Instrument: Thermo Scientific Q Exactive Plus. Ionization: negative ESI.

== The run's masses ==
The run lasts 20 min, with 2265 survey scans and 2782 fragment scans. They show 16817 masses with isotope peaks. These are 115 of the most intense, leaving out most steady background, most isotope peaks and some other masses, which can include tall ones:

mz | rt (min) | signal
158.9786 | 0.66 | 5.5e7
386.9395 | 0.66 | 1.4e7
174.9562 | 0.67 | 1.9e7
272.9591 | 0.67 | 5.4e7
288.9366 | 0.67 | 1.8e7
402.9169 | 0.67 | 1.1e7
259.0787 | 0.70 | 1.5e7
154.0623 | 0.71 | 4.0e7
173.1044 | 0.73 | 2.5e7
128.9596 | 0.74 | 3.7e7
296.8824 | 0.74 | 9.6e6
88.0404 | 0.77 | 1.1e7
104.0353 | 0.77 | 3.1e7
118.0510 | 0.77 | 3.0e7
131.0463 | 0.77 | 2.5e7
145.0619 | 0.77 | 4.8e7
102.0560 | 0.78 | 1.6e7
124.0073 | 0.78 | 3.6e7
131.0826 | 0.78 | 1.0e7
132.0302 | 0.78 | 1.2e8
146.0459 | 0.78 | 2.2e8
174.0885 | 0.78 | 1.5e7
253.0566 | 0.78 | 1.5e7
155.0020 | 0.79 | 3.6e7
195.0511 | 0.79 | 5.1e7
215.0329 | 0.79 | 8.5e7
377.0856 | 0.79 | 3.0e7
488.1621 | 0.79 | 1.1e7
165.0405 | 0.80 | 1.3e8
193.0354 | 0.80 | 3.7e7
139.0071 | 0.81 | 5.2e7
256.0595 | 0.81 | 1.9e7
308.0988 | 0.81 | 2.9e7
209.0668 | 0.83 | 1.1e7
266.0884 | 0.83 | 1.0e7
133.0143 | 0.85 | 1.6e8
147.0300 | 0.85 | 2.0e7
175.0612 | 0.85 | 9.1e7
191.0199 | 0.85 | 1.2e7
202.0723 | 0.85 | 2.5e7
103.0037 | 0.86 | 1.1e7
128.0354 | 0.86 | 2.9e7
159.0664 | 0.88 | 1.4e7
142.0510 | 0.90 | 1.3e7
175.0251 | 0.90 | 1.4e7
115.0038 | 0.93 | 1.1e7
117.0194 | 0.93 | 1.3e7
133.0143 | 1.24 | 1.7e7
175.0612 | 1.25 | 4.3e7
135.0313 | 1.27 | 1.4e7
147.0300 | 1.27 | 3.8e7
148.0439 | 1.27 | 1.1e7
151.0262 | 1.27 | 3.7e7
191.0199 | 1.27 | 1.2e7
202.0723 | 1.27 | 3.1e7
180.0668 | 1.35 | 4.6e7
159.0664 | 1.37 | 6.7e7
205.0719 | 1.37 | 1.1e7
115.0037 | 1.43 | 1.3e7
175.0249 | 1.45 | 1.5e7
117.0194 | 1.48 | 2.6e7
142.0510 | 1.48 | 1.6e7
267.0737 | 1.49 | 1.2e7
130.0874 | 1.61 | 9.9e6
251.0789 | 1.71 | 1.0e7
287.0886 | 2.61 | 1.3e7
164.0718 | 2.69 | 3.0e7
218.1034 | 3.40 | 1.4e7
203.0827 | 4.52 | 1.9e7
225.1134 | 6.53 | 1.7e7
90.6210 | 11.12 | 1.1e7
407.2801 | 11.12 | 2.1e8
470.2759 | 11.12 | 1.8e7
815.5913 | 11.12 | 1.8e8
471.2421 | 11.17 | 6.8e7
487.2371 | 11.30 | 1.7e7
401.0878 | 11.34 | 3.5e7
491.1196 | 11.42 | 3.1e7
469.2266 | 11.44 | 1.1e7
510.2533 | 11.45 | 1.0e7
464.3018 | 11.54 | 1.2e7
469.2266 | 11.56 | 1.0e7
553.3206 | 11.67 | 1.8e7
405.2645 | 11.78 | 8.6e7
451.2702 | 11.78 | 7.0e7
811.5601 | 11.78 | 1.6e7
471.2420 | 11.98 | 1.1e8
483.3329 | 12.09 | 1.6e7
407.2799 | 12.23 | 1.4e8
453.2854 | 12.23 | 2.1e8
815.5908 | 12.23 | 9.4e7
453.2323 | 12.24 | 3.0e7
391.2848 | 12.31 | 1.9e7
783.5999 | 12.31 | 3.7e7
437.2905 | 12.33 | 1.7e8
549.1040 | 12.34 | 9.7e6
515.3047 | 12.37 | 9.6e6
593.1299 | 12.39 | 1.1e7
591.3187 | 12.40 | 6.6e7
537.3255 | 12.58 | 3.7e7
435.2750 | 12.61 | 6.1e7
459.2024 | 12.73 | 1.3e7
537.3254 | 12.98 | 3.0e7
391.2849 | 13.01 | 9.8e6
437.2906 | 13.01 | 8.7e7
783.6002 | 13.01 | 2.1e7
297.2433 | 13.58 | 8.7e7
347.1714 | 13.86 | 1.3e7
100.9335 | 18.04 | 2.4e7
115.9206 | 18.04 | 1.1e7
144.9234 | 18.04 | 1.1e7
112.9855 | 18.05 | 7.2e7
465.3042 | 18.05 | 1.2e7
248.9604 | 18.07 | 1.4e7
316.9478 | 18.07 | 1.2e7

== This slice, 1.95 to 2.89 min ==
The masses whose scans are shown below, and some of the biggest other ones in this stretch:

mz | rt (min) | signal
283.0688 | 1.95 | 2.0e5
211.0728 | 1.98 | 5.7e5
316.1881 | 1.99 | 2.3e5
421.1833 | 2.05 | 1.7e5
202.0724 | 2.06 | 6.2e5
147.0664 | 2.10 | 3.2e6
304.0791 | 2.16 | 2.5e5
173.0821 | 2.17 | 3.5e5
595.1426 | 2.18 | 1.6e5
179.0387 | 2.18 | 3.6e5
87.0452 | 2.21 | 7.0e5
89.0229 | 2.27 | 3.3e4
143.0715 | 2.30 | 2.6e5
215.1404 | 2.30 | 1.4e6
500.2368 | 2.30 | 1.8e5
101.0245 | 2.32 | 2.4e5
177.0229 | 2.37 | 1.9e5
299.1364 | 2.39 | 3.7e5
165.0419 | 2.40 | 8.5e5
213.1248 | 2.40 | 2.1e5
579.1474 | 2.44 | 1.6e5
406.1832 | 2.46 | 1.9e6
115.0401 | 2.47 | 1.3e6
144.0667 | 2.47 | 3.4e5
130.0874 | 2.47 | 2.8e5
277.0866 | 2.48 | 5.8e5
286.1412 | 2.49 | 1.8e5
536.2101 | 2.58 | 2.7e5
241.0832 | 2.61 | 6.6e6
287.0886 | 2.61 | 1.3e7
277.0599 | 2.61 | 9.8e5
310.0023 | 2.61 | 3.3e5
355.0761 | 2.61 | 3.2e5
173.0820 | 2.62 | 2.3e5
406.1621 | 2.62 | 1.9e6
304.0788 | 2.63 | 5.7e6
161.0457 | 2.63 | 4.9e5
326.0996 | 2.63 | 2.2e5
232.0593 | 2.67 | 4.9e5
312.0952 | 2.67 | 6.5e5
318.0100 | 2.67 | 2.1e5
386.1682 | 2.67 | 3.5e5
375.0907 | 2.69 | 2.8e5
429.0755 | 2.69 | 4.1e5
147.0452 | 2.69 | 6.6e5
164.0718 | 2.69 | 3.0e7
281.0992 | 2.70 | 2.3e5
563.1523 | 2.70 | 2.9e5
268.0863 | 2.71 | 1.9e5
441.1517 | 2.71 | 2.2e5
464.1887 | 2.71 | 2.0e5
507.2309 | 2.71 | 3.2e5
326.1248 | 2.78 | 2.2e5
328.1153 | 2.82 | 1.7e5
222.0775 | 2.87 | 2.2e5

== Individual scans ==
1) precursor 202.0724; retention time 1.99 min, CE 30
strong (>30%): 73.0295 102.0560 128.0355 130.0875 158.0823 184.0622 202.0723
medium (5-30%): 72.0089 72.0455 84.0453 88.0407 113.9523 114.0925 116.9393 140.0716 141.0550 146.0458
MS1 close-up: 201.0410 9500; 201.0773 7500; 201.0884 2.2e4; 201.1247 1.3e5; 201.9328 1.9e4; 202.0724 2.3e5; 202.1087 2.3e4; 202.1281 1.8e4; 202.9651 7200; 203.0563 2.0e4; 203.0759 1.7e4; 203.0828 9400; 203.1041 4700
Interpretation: The ion is C8H12NO5-. Class: Carboxylic acids and derivatives.
Peak formulas, by exact mass:
72.0089: C2H2NO2-
72.0455: C3H6NO-
73.0295: C3H5O2-
84.0453: C4H6NO-
88.0407: C3H6NO2-
102.0560: C4H8NO2-
114.0925: C6H12NO-
128.0355: C5H6NO3-
130.0875: C6H12NO2-
140.0716: C7H10NO2-
141.0550: C7H9O3-
146.0458: C5H8NO4-
158.0823: C7H12NO3-
184.0622: C8H10NO4-
202.0723: C8H12NO5- precursor

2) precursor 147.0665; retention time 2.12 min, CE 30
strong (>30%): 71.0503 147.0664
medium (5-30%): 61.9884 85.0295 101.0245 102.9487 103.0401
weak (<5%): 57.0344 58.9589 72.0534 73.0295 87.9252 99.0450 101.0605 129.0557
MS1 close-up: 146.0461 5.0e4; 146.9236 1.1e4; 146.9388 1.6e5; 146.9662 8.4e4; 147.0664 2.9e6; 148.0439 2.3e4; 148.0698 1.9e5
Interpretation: The ion is C6H11O4-.
Peak formulas, by exact mass:
57.0344: C3H5O-
71.0503: C4H7O-
85.0295: C4H5O2-
101.0245: C4H5O3-
103.0401: C4H7O3-
129.0557: C6H9O3-
147.0664: C6H11O4- precursor

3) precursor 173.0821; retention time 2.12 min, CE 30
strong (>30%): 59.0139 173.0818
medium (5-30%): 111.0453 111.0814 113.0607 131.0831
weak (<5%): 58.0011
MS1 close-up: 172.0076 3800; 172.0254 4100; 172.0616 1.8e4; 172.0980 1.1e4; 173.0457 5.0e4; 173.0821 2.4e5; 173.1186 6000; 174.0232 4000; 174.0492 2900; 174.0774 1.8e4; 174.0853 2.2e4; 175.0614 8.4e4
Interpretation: The ion is C8H13O4-.
Peak formulas, by exact mass:
59.0139: C2H3O2-
111.0453: C6H7O2-
111.0814: C7H11O-
113.0607: C6H9O2-
173.0818: C8H13O4- precursor

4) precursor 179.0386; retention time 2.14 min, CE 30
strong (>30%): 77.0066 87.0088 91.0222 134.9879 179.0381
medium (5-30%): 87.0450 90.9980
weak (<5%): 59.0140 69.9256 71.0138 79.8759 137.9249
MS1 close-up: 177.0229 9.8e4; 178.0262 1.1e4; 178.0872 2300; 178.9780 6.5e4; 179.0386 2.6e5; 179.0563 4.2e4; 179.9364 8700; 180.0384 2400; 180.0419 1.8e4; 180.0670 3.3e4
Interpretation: The ion is C6H11O4S-.
Peak formulas, by exact mass:
59.0140: C2H3O2-
71.0138: C3H3O2-
77.0066: C2H5OS-
87.0088: C3H3O3-
87.0450: C4H7O2-
91.0222: C3H7OS-
179.0381: C6H11O4S- precursor

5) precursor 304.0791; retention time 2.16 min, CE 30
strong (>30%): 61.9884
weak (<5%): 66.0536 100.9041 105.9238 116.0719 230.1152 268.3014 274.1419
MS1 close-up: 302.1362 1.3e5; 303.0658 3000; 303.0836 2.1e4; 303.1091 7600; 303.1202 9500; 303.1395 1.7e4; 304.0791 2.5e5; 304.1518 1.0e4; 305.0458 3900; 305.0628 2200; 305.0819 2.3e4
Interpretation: Candidate ion formulas, none certain: C10H14N3O8-, score 0.86.

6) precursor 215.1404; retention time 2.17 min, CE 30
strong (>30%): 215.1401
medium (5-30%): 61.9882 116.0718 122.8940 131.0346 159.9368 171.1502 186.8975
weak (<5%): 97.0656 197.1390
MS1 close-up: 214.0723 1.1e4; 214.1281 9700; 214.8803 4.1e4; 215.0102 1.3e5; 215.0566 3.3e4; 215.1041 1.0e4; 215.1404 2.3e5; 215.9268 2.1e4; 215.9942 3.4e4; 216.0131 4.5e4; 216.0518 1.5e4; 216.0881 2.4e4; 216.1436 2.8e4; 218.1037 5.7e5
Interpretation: The ion is C10H19N2O3-. Class: Carboxylic acids and derivatives.
Peak formulas, by exact mass:
97.0656: C6H9O-
116.0718: C5H10NO2-
171.1502: C9H19N2O-
215.1401: C10H19N2O3- precursor

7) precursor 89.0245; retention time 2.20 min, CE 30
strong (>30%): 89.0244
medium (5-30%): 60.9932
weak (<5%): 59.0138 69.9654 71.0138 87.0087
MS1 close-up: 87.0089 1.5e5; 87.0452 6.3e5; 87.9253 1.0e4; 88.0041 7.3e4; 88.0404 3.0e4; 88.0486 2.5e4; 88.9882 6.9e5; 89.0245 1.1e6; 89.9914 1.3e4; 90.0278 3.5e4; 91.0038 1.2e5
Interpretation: Likely Dihydroxyacetone, O=C(CO)CO or a close isomer (C3H6O3, [M-H]-).
Peak formulas, by exact mass:
59.0138: C2H3O2-
60.9932: CHO3-
71.0138: C3H3O2-
89.0244: C3H5O3- precursor
Ranked candidates for C3H6O3 [M-H]-:
Dihydroxyacetone, O=C(CO)CO: 0.35
Lactic acid, CC(O)C(=O)O: 0.15
3-hydroxypropionic acid, O=C(O)CCO: 0.07
none of these: 0.43

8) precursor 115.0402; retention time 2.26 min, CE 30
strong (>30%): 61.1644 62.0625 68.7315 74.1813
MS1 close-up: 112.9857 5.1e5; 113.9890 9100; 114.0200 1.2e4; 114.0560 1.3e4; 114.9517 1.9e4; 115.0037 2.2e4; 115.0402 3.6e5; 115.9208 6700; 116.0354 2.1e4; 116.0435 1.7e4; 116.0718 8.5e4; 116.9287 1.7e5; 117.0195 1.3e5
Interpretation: Ion formula probably C5H7O3-. This scan alone may not settle the call. Some main peaks are unassigned, so the spectrum may be mixed.

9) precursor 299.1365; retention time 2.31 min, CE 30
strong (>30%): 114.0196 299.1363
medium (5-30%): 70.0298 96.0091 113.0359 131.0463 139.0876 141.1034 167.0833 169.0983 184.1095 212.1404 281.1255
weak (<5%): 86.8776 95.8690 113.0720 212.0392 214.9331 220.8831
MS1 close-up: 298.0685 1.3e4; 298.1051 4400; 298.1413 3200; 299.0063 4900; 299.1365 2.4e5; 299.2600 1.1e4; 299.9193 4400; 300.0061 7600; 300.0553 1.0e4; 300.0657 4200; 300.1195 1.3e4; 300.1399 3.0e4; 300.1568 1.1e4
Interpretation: C12H19N4O5-; most likely C12H20N4O5 as [M-H]-. No structure assigned.
Peak formulas, by exact mass:
70.0298: C3H4NO-
96.0091: C4H2NO2-
113.0359: C4H5N2O2-
113.0720: C5H9N2O-
114.0196: C4H4NO3-
131.0463: C4H7N2O3-
139.0876: C7H11N2O-
141.1034: C7H13N2O-
167.0833: C8H11N2O2-
169.0983: C8H13N2O2-
184.1095: C8H14N3O2-
212.1404: C10H18N3O2-
281.1255: C12H17N4O4-
299.1363: C12H19N4O5- precursor

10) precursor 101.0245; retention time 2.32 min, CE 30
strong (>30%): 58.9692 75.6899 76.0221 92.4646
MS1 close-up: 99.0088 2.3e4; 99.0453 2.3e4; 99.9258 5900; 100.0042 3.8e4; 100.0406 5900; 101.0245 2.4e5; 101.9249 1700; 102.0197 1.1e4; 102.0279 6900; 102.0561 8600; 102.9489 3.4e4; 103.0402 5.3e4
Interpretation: Ion formula probably C4H5O3-. This scan alone may not settle the call. Some main peaks are unassigned, so the spectrum may be mixed.

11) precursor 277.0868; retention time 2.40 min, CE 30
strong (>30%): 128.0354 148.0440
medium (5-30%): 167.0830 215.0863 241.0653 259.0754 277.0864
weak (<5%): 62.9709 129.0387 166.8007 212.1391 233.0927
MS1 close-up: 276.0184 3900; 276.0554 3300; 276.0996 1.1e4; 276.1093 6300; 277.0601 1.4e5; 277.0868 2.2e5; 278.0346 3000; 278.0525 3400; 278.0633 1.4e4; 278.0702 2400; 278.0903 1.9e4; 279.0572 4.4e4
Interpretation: gamma-Glutamylmethionine, C10H18N2O5S, [M-H]-, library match (level 2). SMILES CSCCC(N=C(O)CCC(N)C(=O)O)C(=O)O A positional isomer or stereoisomer could give the same spectrum. (Organic acids and derivatives / Carboxylic acids and derivatives).
Peak formulas, by exact mass:
128.0354: C5H6NO3-
148.0440: C5H10NO2S-
167.0830: C8H11N2O2-
215.0863: C9H15N2O2S-
241.0653: C10H13N2O3S-
259.0754: C10H15N2O4S-
277.0864: C10H17N2O5S- precursor

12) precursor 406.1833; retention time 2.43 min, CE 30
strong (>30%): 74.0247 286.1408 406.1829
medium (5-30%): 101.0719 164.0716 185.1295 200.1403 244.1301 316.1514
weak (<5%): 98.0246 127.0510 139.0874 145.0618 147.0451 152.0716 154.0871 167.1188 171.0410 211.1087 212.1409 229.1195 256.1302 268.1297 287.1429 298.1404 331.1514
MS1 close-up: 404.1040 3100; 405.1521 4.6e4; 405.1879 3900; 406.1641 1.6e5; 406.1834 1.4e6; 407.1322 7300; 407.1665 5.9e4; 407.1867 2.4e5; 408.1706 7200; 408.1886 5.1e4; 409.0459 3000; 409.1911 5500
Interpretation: C16H28N3O9-; most likely C16H29N3O9 as [M-H]-. No structure assigned.
Peak formulas, by exact mass:
74.0247: C2H4NO2-
101.0719: C4H9N2O-
127.0510: C5H7N2O2-
145.0618: C5H9N2O3-
147.0451: C9H7O2-
152.0716: C8H10NO2-
164.0716: C9H10NO2-
185.1295: C9H17N2O2-
200.1403: C9H18N3O2-
211.1087: C10H15N2O3-
229.1195: C10H17N2O4-
244.1301: C10H18N3O4-
268.1297: C12H18N3O4-
286.1408: C12H20N3O5-
316.1514: C13H22N3O6-
406.1829: C16H28N3O9- precursor

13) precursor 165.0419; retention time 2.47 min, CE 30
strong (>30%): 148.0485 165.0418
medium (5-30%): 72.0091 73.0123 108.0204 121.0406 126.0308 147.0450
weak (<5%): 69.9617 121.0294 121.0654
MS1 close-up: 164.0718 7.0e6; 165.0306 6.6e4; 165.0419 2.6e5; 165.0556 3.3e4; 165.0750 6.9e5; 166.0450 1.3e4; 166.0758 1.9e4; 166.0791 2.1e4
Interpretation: [M-H]- of C6H6N4O2, probably 1-Methylxanthine, Cn1c(=O)[nH]c2nc[nH]c2c1=O. The spectrum may be mixed.

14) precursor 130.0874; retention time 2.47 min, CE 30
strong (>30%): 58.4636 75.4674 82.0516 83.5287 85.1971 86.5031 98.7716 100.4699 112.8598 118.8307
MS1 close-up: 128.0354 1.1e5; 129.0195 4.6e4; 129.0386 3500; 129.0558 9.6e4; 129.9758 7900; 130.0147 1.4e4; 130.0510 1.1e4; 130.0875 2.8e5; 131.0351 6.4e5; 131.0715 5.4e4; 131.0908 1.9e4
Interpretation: The ion is C6H12NO2-. This scan alone may not settle the call. Some main peaks are unassigned, so the spectrum may be mixed.

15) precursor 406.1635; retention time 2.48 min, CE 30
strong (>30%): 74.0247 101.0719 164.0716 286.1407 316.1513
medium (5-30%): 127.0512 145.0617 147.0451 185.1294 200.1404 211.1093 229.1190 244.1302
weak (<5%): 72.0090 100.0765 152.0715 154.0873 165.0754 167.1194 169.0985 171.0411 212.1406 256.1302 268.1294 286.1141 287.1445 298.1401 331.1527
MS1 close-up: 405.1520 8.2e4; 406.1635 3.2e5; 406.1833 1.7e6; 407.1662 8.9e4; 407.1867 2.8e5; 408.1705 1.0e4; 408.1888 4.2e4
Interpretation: Candidate ion formulas, none certain: C19H24N3O7-, score 0.10. The spectrum may be mixed.

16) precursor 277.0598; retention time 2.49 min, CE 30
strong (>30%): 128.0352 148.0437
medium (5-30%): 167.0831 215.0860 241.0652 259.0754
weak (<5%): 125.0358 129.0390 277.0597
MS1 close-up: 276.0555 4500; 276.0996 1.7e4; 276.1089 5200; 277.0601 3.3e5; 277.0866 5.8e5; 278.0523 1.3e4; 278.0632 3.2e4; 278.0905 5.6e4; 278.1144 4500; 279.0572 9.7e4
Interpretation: [M+Cl]- of C10H14N2O5, probably Thymidine, Cc1cn(C2CC(O)C(CO)O2)c(=O)[nH]c1=O. The spectrum may be mixed.
Peak formulas, by exact mass:
128.0352: C5H6NO3-
167.0831: C8H11N2O2-
277.0597: C10H14ClN2O5- precursor
Ranked candidates for C10H14N2O5 [M+Cl]-:
Thymidine, Cc1cn(C2CC(O)C(CO)O2)c(=O)[nH]c1=O: 0.87
none of these: 0.13

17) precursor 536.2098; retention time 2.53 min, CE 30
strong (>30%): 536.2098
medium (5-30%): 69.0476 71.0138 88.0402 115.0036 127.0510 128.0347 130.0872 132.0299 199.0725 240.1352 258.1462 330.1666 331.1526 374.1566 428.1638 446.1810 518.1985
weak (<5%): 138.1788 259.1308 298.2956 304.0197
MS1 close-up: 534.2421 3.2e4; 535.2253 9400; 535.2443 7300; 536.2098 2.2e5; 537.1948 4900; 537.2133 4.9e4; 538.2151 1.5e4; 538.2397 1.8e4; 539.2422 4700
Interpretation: Ion formula probably C21H34N3O13-.
Peak formulas, by exact mass:
71.0138: C3H3O2-
88.0402: C3H6NO2-
115.0036: C4H3O4-
127.0510: C5H7N2O2-
128.0347: C5H6NO3-
130.0872: C6H12NO2-
132.0299: C4H6NO4-
199.0725: C8H11N2O4-
240.1352: C11H18N3O3-
258.1462: C11H20N3O4-
259.1308: C11H19N2O5-
330.1666: C14H24N3O6-
374.1566: C15H24N3O8-
518.1985: C21H32N3O12-
536.2098: C21H34N3O13- precursor

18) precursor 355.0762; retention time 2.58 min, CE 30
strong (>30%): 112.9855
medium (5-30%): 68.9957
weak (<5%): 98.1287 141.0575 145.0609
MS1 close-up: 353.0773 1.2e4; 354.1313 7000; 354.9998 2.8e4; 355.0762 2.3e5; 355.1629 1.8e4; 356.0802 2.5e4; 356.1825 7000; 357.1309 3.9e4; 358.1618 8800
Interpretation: Elutes with scan 16, and together they fit one molecule, C10H14N2O5, as [M+Cl]- there and [M+CF3COO]- here. From this scan alone: Ion formula probably C12H16N2NaO9-. Another ion of the same compound would help confirm this.
Peak formulas, by exact mass:
68.9957: CH2NaO2-
112.9855: C2H2NaO4-

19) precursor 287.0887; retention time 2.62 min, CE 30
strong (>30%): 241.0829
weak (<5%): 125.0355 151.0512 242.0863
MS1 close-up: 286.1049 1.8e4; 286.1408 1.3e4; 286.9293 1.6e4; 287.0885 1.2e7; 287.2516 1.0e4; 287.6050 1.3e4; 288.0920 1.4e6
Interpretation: Comes out with scan 16, and the two masses fit one molecule, C10H14N2O5, as [M+Cl]- there and [M+HCOO]- here. The ion is then C11H15N2O7-.
Peak formulas, by exact mass:
241.0829: C10H13N2O5-

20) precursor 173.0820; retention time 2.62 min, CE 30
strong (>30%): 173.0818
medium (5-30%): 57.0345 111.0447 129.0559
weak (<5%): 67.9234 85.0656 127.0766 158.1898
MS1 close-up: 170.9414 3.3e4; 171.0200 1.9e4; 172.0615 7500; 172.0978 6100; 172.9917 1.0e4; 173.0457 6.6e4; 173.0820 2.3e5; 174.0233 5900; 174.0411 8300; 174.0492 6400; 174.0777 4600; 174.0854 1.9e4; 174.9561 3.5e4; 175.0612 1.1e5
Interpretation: The ion is C8H13O4-.
Peak formulas, by exact mass:
57.0345: C3H5O-
85.0656: C5H9O-
111.0447: C6H7O2-
127.0766: C7H11O2-
129.0559: C6H9O3-
173.0818: C8H13O4- precursor

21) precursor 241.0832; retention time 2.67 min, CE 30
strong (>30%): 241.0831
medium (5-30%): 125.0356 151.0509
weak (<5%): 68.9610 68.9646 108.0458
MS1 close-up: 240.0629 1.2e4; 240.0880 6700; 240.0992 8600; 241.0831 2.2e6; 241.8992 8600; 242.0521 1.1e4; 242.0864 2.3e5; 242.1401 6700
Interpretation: Elutes with scan 16, and together they fit one molecule, C10H14N2O5, as [M+Cl]- there and [M-H]- here. The ion is then C10H13N2O5-.
Peak formulas, by exact mass:
108.0458: C6H6NO-
125.0356: C5H5N2O2-
151.0509: C7H7N2O2-
241.0831: C10H13N2O5- precursor

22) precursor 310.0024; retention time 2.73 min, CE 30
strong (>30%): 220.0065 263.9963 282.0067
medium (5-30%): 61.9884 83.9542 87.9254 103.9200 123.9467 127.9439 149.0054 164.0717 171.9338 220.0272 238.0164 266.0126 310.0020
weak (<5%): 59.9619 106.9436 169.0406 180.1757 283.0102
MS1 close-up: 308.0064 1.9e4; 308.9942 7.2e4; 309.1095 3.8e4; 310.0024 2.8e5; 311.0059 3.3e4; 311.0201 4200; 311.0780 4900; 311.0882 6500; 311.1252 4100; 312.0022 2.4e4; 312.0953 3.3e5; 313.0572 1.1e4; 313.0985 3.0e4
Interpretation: Mass differences fit CO to 282.0067, CO2 to 266.0126, CH2O2 to 263.9963.

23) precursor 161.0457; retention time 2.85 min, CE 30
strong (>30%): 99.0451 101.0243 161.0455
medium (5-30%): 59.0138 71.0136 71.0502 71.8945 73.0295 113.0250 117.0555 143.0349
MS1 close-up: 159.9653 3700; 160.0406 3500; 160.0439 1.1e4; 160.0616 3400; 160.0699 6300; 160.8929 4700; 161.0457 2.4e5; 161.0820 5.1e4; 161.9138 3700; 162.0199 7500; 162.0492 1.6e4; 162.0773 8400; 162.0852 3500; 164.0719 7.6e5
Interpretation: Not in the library, but it fragments like Ascorbic acid (O=C1OC(C(O)CO)C(O)=C1O) offset by -13.9793 = +H2 -O. Formula C6H10O5, [M-H]-. Likely change: a carbonyl reduced to CH2. The formula is firmer than the structure.
Peak formulas, by exact mass:
59.0138: C2H3O2-
71.0136: C3H3O2-
71.0502: C4H7O-
73.0295: C3H5O2-
99.0451: C5H7O2-
101.0243: C4H5O3-
113.0250: C5H5O3-
161.0455: C6H9O5- precursor

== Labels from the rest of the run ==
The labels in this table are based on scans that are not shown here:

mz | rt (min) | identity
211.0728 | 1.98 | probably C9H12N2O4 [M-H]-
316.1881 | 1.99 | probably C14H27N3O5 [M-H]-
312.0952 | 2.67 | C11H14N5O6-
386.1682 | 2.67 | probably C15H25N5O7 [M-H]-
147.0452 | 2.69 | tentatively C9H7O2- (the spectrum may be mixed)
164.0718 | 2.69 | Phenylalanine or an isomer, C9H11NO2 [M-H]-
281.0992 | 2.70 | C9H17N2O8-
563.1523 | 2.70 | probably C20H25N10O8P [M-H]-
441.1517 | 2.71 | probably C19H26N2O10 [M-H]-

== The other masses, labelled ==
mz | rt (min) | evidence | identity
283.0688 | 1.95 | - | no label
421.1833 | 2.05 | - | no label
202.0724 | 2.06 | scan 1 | C8H12NO5-
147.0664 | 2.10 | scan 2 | C6H11O4-
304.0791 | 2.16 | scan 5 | no label
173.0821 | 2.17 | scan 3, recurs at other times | C8H13O4- (perhaps background, or a peak's tail)
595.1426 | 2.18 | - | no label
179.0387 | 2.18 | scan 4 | C6H11O4S-
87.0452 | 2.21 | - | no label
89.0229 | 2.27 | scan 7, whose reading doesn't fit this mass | no label
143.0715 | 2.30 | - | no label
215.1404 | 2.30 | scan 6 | C10H19N2O3-
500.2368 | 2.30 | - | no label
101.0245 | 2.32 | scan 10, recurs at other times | tentatively C4H5O3- (the spectrum may be mixed) (perhaps background, or a peak's tail)
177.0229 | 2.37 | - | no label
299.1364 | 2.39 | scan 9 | probably C12H20N4O5 [M-H]-
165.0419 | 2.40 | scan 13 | likely 1-Methylxanthine, C6H6N4O2 [M-H]- (the spectrum may be mixed)
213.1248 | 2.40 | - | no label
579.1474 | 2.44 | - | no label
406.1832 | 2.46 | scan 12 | probably C16H29N3O9 [M-H]-
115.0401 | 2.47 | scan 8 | tentatively C5H7O3- (the spectrum may be mixed)
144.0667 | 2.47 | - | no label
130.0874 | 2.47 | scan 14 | probably C6H12NO2- (the spectrum may be mixed)
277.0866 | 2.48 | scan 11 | putatively gamma-Glutamylmethionine, C10H18N2O5S [M-H]-
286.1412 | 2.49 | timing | probably an in-source fragment of the molecule that gives 406.1832 (C16H29N3O9)
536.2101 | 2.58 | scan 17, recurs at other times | tentatively C21H34N3O13- (perhaps background, or a peak's tail)
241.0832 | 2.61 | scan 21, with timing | probably [M-H]- of the molecule that gives 277.0599 (likely Thymidine)
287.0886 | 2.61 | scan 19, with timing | probably [M+HCOO]- of the molecule that gives 277.0599 (likely Thymidine)
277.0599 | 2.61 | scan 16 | likely Thymidine, C10H14N2O5 [M+Cl]- (the spectrum may be mixed)
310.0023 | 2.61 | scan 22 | no label
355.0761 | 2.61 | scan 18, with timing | tentatively C12H16N2NaO9-, though it may just be [M+CF3COO]- of the molecule that gives 277.0599 (likely Thymidine)
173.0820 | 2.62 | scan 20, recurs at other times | C8H13O4- (perhaps background, or a peak's tail)
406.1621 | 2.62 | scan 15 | no label
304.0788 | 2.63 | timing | probably [M+NO3]- of the molecule that gives 277.0599 (likely Thymidine)
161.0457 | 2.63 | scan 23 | probably C6H10O5 [M-H]-
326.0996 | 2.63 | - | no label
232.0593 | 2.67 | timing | probably [M-H+HCOONa]- of the molecule that gives 164.0718 (Phenylalanine or an isomer)
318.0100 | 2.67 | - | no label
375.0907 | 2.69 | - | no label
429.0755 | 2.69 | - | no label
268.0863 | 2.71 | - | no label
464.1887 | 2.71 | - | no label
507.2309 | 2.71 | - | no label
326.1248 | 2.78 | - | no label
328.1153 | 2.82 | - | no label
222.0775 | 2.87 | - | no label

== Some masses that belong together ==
- At 2.46 min, 2 masses probably come from one molecule, C16H29N3O9: 406.1832 [M-H]- and 286.1412 fragment.
- At 2.61 min, 4 masses probably come from one molecule, likely Thymidine (C10H14N2O5): 277.0599 [M+Cl]-, 241.0832 [M-H]-, 287.0886 [M+HCOO]- and 304.0788 [M+NO3]-.
- At 2.69 min, 2 masses probably come from one molecule, Phenylalanine or an isomer (C9H11NO2): 164.0718 [M-H]- and 232.0593 [M-H+HCOONa]-.